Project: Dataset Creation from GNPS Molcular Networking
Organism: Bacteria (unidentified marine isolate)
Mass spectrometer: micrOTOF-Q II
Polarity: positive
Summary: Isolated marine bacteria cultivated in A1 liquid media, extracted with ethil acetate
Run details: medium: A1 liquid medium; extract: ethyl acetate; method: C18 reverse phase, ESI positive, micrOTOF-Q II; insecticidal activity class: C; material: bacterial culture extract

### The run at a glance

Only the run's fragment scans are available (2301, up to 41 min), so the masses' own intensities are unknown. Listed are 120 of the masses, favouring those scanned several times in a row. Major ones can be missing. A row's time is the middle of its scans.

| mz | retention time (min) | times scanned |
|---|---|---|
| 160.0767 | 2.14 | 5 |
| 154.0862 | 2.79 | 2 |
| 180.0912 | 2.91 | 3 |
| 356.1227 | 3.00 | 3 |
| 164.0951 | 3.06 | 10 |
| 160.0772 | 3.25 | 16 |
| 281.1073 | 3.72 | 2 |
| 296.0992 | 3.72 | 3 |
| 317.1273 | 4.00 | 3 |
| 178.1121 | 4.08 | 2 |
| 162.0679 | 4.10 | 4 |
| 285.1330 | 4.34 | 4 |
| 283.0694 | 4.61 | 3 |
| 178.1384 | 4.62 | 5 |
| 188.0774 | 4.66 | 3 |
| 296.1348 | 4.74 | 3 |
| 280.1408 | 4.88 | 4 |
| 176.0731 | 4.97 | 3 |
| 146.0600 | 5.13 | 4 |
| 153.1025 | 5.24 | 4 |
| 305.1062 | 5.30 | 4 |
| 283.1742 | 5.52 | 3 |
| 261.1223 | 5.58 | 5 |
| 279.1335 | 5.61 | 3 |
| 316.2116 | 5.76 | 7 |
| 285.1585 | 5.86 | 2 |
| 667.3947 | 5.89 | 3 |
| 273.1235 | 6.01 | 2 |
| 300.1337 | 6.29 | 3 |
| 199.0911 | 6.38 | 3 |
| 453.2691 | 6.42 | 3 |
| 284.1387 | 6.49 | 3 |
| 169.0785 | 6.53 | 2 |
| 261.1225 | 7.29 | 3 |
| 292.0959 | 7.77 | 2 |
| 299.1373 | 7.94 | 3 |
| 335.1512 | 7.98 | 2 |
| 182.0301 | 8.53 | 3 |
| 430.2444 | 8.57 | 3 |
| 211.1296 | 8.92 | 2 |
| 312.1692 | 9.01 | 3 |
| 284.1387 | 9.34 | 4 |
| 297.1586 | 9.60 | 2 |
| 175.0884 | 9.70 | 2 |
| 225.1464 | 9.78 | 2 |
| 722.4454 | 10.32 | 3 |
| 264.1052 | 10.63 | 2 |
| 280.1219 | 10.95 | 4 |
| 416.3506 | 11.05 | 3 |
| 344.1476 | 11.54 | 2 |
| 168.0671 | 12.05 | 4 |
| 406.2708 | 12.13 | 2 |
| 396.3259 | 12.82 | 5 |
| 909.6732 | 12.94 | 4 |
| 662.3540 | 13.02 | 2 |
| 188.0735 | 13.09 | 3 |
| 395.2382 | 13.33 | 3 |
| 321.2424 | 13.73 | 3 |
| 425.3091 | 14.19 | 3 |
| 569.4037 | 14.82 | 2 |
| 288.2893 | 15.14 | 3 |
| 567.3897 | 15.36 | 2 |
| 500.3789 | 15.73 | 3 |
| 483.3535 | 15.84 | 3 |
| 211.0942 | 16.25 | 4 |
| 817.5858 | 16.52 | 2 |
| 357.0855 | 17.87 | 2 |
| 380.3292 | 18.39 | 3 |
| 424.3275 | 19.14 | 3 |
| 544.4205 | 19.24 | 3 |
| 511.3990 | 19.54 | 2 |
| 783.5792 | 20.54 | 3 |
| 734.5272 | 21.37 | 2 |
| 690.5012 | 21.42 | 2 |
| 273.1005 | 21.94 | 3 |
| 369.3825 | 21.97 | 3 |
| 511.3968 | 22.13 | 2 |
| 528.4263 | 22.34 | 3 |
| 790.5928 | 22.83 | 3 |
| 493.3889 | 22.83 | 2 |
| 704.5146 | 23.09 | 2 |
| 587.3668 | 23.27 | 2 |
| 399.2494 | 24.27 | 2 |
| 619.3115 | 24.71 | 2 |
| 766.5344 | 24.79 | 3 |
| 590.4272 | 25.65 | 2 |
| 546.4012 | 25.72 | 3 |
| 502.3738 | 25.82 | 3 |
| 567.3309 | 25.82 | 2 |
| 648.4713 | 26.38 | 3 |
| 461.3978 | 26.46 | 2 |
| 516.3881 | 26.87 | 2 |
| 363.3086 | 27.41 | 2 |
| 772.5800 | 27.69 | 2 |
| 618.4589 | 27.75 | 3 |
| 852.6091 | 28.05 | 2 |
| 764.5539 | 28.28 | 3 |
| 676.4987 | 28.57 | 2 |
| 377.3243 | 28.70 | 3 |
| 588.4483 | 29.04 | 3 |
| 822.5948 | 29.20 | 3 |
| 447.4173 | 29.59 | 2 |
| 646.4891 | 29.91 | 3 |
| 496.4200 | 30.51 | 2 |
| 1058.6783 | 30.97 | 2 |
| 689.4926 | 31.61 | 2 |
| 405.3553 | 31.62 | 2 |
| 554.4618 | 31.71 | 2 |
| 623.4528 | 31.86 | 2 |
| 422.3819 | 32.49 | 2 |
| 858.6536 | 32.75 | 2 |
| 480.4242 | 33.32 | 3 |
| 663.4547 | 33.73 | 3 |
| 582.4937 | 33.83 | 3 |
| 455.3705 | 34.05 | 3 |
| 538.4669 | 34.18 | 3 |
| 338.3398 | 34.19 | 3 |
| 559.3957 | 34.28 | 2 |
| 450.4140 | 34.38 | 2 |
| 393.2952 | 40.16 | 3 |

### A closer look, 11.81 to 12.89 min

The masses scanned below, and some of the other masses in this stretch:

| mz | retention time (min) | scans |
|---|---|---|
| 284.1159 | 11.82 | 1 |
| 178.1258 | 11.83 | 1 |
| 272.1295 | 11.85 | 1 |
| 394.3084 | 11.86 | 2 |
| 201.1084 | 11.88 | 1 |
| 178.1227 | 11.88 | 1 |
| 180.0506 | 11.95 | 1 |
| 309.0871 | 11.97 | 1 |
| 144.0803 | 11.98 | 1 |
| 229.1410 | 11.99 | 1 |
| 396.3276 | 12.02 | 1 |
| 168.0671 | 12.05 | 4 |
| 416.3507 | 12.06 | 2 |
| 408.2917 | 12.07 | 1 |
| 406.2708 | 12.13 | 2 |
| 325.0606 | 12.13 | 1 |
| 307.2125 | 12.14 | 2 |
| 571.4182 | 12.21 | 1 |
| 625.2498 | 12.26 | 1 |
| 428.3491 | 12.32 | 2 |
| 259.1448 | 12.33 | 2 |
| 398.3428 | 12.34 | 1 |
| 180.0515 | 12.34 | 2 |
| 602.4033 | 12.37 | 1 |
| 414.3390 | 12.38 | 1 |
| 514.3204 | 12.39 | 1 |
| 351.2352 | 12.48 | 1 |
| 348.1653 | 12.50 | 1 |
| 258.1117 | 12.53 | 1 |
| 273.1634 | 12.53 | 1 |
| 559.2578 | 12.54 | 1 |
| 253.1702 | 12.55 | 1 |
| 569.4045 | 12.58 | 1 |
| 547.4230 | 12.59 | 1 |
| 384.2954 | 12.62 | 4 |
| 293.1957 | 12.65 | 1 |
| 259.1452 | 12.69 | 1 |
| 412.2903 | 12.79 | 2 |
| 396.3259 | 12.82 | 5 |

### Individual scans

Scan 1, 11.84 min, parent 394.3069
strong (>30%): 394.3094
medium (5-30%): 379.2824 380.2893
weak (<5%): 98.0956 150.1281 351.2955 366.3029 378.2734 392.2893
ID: Best ion formula, uncertain: C27H40NO+.
Annotated peaks: 98.0956 = C6H12N+ | 150.1281 = C10H16N+ | 378.2734 = C26H36NO+ loss of CH4 | 380.2893 = C26H38NO+ loss of CH2 | 394.3094 = precursor
Chance of each structure for C27H39NO [M+H]+: CC1CCC2C(C)C3C(CC4C5CCC6=CC(=O)C=CC6(C)C5CCC43C)N2C1 (in silico), p=0.16 | other, p=0.84

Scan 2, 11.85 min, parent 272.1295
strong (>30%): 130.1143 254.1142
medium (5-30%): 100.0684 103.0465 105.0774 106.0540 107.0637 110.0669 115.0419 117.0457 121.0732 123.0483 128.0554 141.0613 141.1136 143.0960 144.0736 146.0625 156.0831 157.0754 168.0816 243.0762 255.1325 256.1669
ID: Best ion formula, uncertain: C16H18NO3+. Much of the strong signal is not assigned to this ion.

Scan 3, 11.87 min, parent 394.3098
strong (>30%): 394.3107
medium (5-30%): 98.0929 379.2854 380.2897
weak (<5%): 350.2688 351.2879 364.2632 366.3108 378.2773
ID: Best ion formula, uncertain: C27H40NO+.
Annotated peaks: 364.2632 = C25H34NO+ loss of C2H6 | 366.3108 = C26H40N+ loss of CO | 378.2773 = C26H36NO+ loss of CH4 | 394.3107 = precursor
Chance of each structure for C27H39NO [M+H]+: CC1CCC2C(C)C3C(CC4C5CCC6=CC(=O)C=CC6(C)C5CCC43C)N2C1 (in silico), p=0.16 | other, p=0.84

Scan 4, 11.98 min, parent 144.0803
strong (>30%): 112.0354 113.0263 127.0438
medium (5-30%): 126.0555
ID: Best ion formula, uncertain: C10H10N+.

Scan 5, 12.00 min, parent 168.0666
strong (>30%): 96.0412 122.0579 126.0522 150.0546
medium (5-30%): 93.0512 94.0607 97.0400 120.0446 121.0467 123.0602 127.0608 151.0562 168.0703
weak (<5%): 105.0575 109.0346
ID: Best ion formula, uncertain: C8H10NO3+. Much of the strong signal is not assigned to this ion.

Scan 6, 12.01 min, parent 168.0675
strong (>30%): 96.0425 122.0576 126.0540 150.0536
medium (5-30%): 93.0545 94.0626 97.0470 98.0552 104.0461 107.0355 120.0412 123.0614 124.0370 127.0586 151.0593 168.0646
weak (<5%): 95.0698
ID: Best ion formula, uncertain: C8H10NO3+.
Annotated peaks: 96.0425 = C5H6NO+ loss of C3H4O2 | 122.0576 = C7H8NO+ loss of CH2O2 | 124.0370 = C6H6NO2+ loss of C2H4O | 126.0540 = C6H8NO2+ loss of C2H2O | 150.0536 = C8H8NO2+ loss of H2O | 168.0646 = precursor

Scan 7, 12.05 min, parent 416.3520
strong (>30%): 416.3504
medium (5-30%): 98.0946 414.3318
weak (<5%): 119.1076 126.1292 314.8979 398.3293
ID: Likely formula C27H45NO2 ([M+H]+, ion C27H46NO2+).

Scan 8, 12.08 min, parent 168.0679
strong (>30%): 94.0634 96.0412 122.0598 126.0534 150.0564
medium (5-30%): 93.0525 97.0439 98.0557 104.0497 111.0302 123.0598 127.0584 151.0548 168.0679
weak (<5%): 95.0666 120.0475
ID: Best ion formula, uncertain: C8H10NO3+.
Annotated peaks: 94.0634 = C6H8N+ loss of C2H2O3 | 104.0497 = C7H6N+ loss of CH2O2 + H2O | 122.0598 = C7H8NO+ loss of CH2O2 | 126.0534 = C6H8NO2+ loss of C2H2O

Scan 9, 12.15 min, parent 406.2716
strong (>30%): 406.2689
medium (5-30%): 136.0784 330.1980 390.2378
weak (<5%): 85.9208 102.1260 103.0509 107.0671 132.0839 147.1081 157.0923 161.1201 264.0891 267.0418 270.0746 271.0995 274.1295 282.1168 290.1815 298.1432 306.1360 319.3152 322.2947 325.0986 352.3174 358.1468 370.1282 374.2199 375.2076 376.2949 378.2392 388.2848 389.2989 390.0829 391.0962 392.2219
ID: Losses from the precursor: C2H4 to 378.2392. Small ions: 102.1260 C6H16N+.

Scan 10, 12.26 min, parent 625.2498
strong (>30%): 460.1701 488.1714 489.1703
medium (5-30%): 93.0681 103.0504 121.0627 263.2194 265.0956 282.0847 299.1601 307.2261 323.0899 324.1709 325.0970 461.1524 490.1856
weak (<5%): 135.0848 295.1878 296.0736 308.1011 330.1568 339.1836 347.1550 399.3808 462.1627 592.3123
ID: Likely formula C36H36N2O8 ([M+H]+, ion C36H37N2O8+). A better scan would help confirm this.
Annotated peaks: 93.0681 = C7H9+ | 103.0504 = C3H7N2O2+ | 121.0627 = C8H9O+ | 265.0956 = C16H13N2O2+ | 296.0736 = C13H14NO7+ | 323.0899 = C19H15O5+ | 324.1709 = C24H22N+ | 339.1836 = C24H23N2+ | 462.1627 = C30H24NO4+ | 488.1714 = C28H26NO7+ | 489.1703 = C32H25O5+ | 490.1856 = C28H28NO7+
Chance of each structure for C36H36N2O8 [M+H]+: Cannabisin D, COc1cc(C2c3cc(O)c(OC)cc3C=C(C(=O)NCCc3ccc(O)cc3)C2C(=O)NCCc2ccc(O)cc2)ccc1O, p=0.09 | COc1cc(C2c3cc(O)c(OC)cc3C(=CC(=O)NCCc3ccc(O)cc3)C2C(=O)NCCc2ccc(O)cc2)ccc1O, p=0.04 | Grossamide or its isomer, COc1cc(C2Oc3c(OC)cc(C=CC(=O)NCCc4ccc(O)cc4)cc3C2C(=O)NCCc2ccc(O)cc2)ccc1O, p=0.03 | COc1cc(C=C(C(=O)NCCc2ccc(O)cc2)C(=Cc2ccc(O)c(OC)c2)C(=O)NCCc2ccc(O)cc2)ccc1O, p=0.03 | other, p=0.81

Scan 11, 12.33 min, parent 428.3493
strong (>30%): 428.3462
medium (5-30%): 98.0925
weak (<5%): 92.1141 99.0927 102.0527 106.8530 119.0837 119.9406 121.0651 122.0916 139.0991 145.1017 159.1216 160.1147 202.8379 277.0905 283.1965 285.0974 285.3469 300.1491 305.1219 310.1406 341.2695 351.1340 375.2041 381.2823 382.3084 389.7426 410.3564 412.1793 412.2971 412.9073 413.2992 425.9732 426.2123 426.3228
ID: Small ions: 102.0527 C4H8NO2+, 99.0927 C5H11N2+.

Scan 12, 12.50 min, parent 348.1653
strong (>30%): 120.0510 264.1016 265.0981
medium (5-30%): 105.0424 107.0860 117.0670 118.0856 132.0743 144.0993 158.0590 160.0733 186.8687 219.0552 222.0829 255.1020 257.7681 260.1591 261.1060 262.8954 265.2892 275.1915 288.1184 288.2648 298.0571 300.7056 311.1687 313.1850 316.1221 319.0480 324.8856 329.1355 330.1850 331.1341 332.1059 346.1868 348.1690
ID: Losses from the precursor: NH3 to 331.1341. Small ions: 118.0856 C5H12NO2+, 107.0860 C8H11+.

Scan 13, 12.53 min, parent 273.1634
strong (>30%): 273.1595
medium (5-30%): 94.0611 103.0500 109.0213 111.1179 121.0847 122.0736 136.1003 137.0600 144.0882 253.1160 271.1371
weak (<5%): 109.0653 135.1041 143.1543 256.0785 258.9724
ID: Small ions: 143.1543 C8H19N2+, 121.0847 C5H13O3+, 111.1179 C8H15+.

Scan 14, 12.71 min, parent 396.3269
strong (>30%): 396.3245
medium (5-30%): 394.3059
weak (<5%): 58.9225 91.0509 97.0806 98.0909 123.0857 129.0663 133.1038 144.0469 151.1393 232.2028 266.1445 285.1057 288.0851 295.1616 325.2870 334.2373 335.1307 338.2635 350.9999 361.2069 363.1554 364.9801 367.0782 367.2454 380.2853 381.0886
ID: Ion formula C27H42NO+; adduct and structure open. A better scan would help confirm this.

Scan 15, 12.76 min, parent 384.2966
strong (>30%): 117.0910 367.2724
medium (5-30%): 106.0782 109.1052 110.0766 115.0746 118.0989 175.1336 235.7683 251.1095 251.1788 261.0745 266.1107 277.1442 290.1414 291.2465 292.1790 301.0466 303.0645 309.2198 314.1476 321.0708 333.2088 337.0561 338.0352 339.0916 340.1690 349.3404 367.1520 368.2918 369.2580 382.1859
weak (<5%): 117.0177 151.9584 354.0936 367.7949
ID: Best ion formula, uncertain: C18H42NO7+.

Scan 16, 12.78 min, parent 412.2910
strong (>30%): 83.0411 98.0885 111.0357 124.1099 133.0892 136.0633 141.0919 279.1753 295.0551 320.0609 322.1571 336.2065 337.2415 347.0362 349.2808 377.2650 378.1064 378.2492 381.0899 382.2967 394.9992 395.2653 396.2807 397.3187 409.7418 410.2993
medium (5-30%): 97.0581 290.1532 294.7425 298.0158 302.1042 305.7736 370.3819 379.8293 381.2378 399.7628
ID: Losses from the precursor: NH3 to 395.2653. Small ions: 141.0919 C8H13O2+.

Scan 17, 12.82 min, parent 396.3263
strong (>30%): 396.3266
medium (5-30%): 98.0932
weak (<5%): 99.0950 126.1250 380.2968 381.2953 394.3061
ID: Ion formula C27H42NO+; adduct and structure open.

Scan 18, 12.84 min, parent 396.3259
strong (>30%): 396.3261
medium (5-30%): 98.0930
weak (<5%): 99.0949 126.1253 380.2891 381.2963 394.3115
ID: Likely formula C27H41NO ([M+H]+, ion C27H42NO+).

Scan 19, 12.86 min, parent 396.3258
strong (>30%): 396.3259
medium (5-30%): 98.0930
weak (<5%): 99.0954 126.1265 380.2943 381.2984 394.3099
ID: Ion formula C27H42NO+; adduct and structure open.

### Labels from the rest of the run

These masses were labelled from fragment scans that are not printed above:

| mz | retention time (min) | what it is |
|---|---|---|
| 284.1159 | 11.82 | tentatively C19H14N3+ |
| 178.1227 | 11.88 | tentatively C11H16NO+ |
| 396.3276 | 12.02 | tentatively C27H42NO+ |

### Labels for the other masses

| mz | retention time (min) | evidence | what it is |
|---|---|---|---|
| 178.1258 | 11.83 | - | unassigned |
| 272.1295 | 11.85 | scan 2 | tentatively C16H18NO3+ (the spectrum may be mixed) |
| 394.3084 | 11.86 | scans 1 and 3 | tentatively C27H40NO+ |
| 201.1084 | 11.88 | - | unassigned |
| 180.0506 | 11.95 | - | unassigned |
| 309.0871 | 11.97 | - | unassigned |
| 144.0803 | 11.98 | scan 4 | tentatively C10H10N+ |
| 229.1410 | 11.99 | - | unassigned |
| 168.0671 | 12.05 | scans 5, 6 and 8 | tentatively C8H10NO3+ (the spectrum may be mixed) |
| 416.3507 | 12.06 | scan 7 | probably C27H45NO2 [M+H]+ |
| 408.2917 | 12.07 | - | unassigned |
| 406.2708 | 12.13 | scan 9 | unassigned |
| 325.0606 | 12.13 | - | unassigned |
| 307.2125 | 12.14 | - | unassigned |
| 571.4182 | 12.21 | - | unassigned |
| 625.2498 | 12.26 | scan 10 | probably C36H36N2O8 [M+H]+ |
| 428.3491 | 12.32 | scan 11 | unassigned |
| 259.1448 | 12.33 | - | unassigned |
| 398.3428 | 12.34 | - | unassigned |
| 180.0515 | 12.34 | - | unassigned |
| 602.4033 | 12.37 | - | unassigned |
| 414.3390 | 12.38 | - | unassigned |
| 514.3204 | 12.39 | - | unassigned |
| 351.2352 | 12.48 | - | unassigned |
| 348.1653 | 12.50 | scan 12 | unassigned |
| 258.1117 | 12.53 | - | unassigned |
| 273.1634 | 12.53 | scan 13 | unassigned |
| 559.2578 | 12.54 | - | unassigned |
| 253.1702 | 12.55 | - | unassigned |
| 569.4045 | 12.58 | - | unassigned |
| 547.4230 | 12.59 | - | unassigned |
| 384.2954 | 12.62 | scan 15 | tentatively C18H42NO7+ |
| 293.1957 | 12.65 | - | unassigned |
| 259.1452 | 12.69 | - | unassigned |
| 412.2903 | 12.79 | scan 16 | unassigned |
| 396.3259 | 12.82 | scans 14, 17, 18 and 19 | probably C27H41NO [M+H]+ |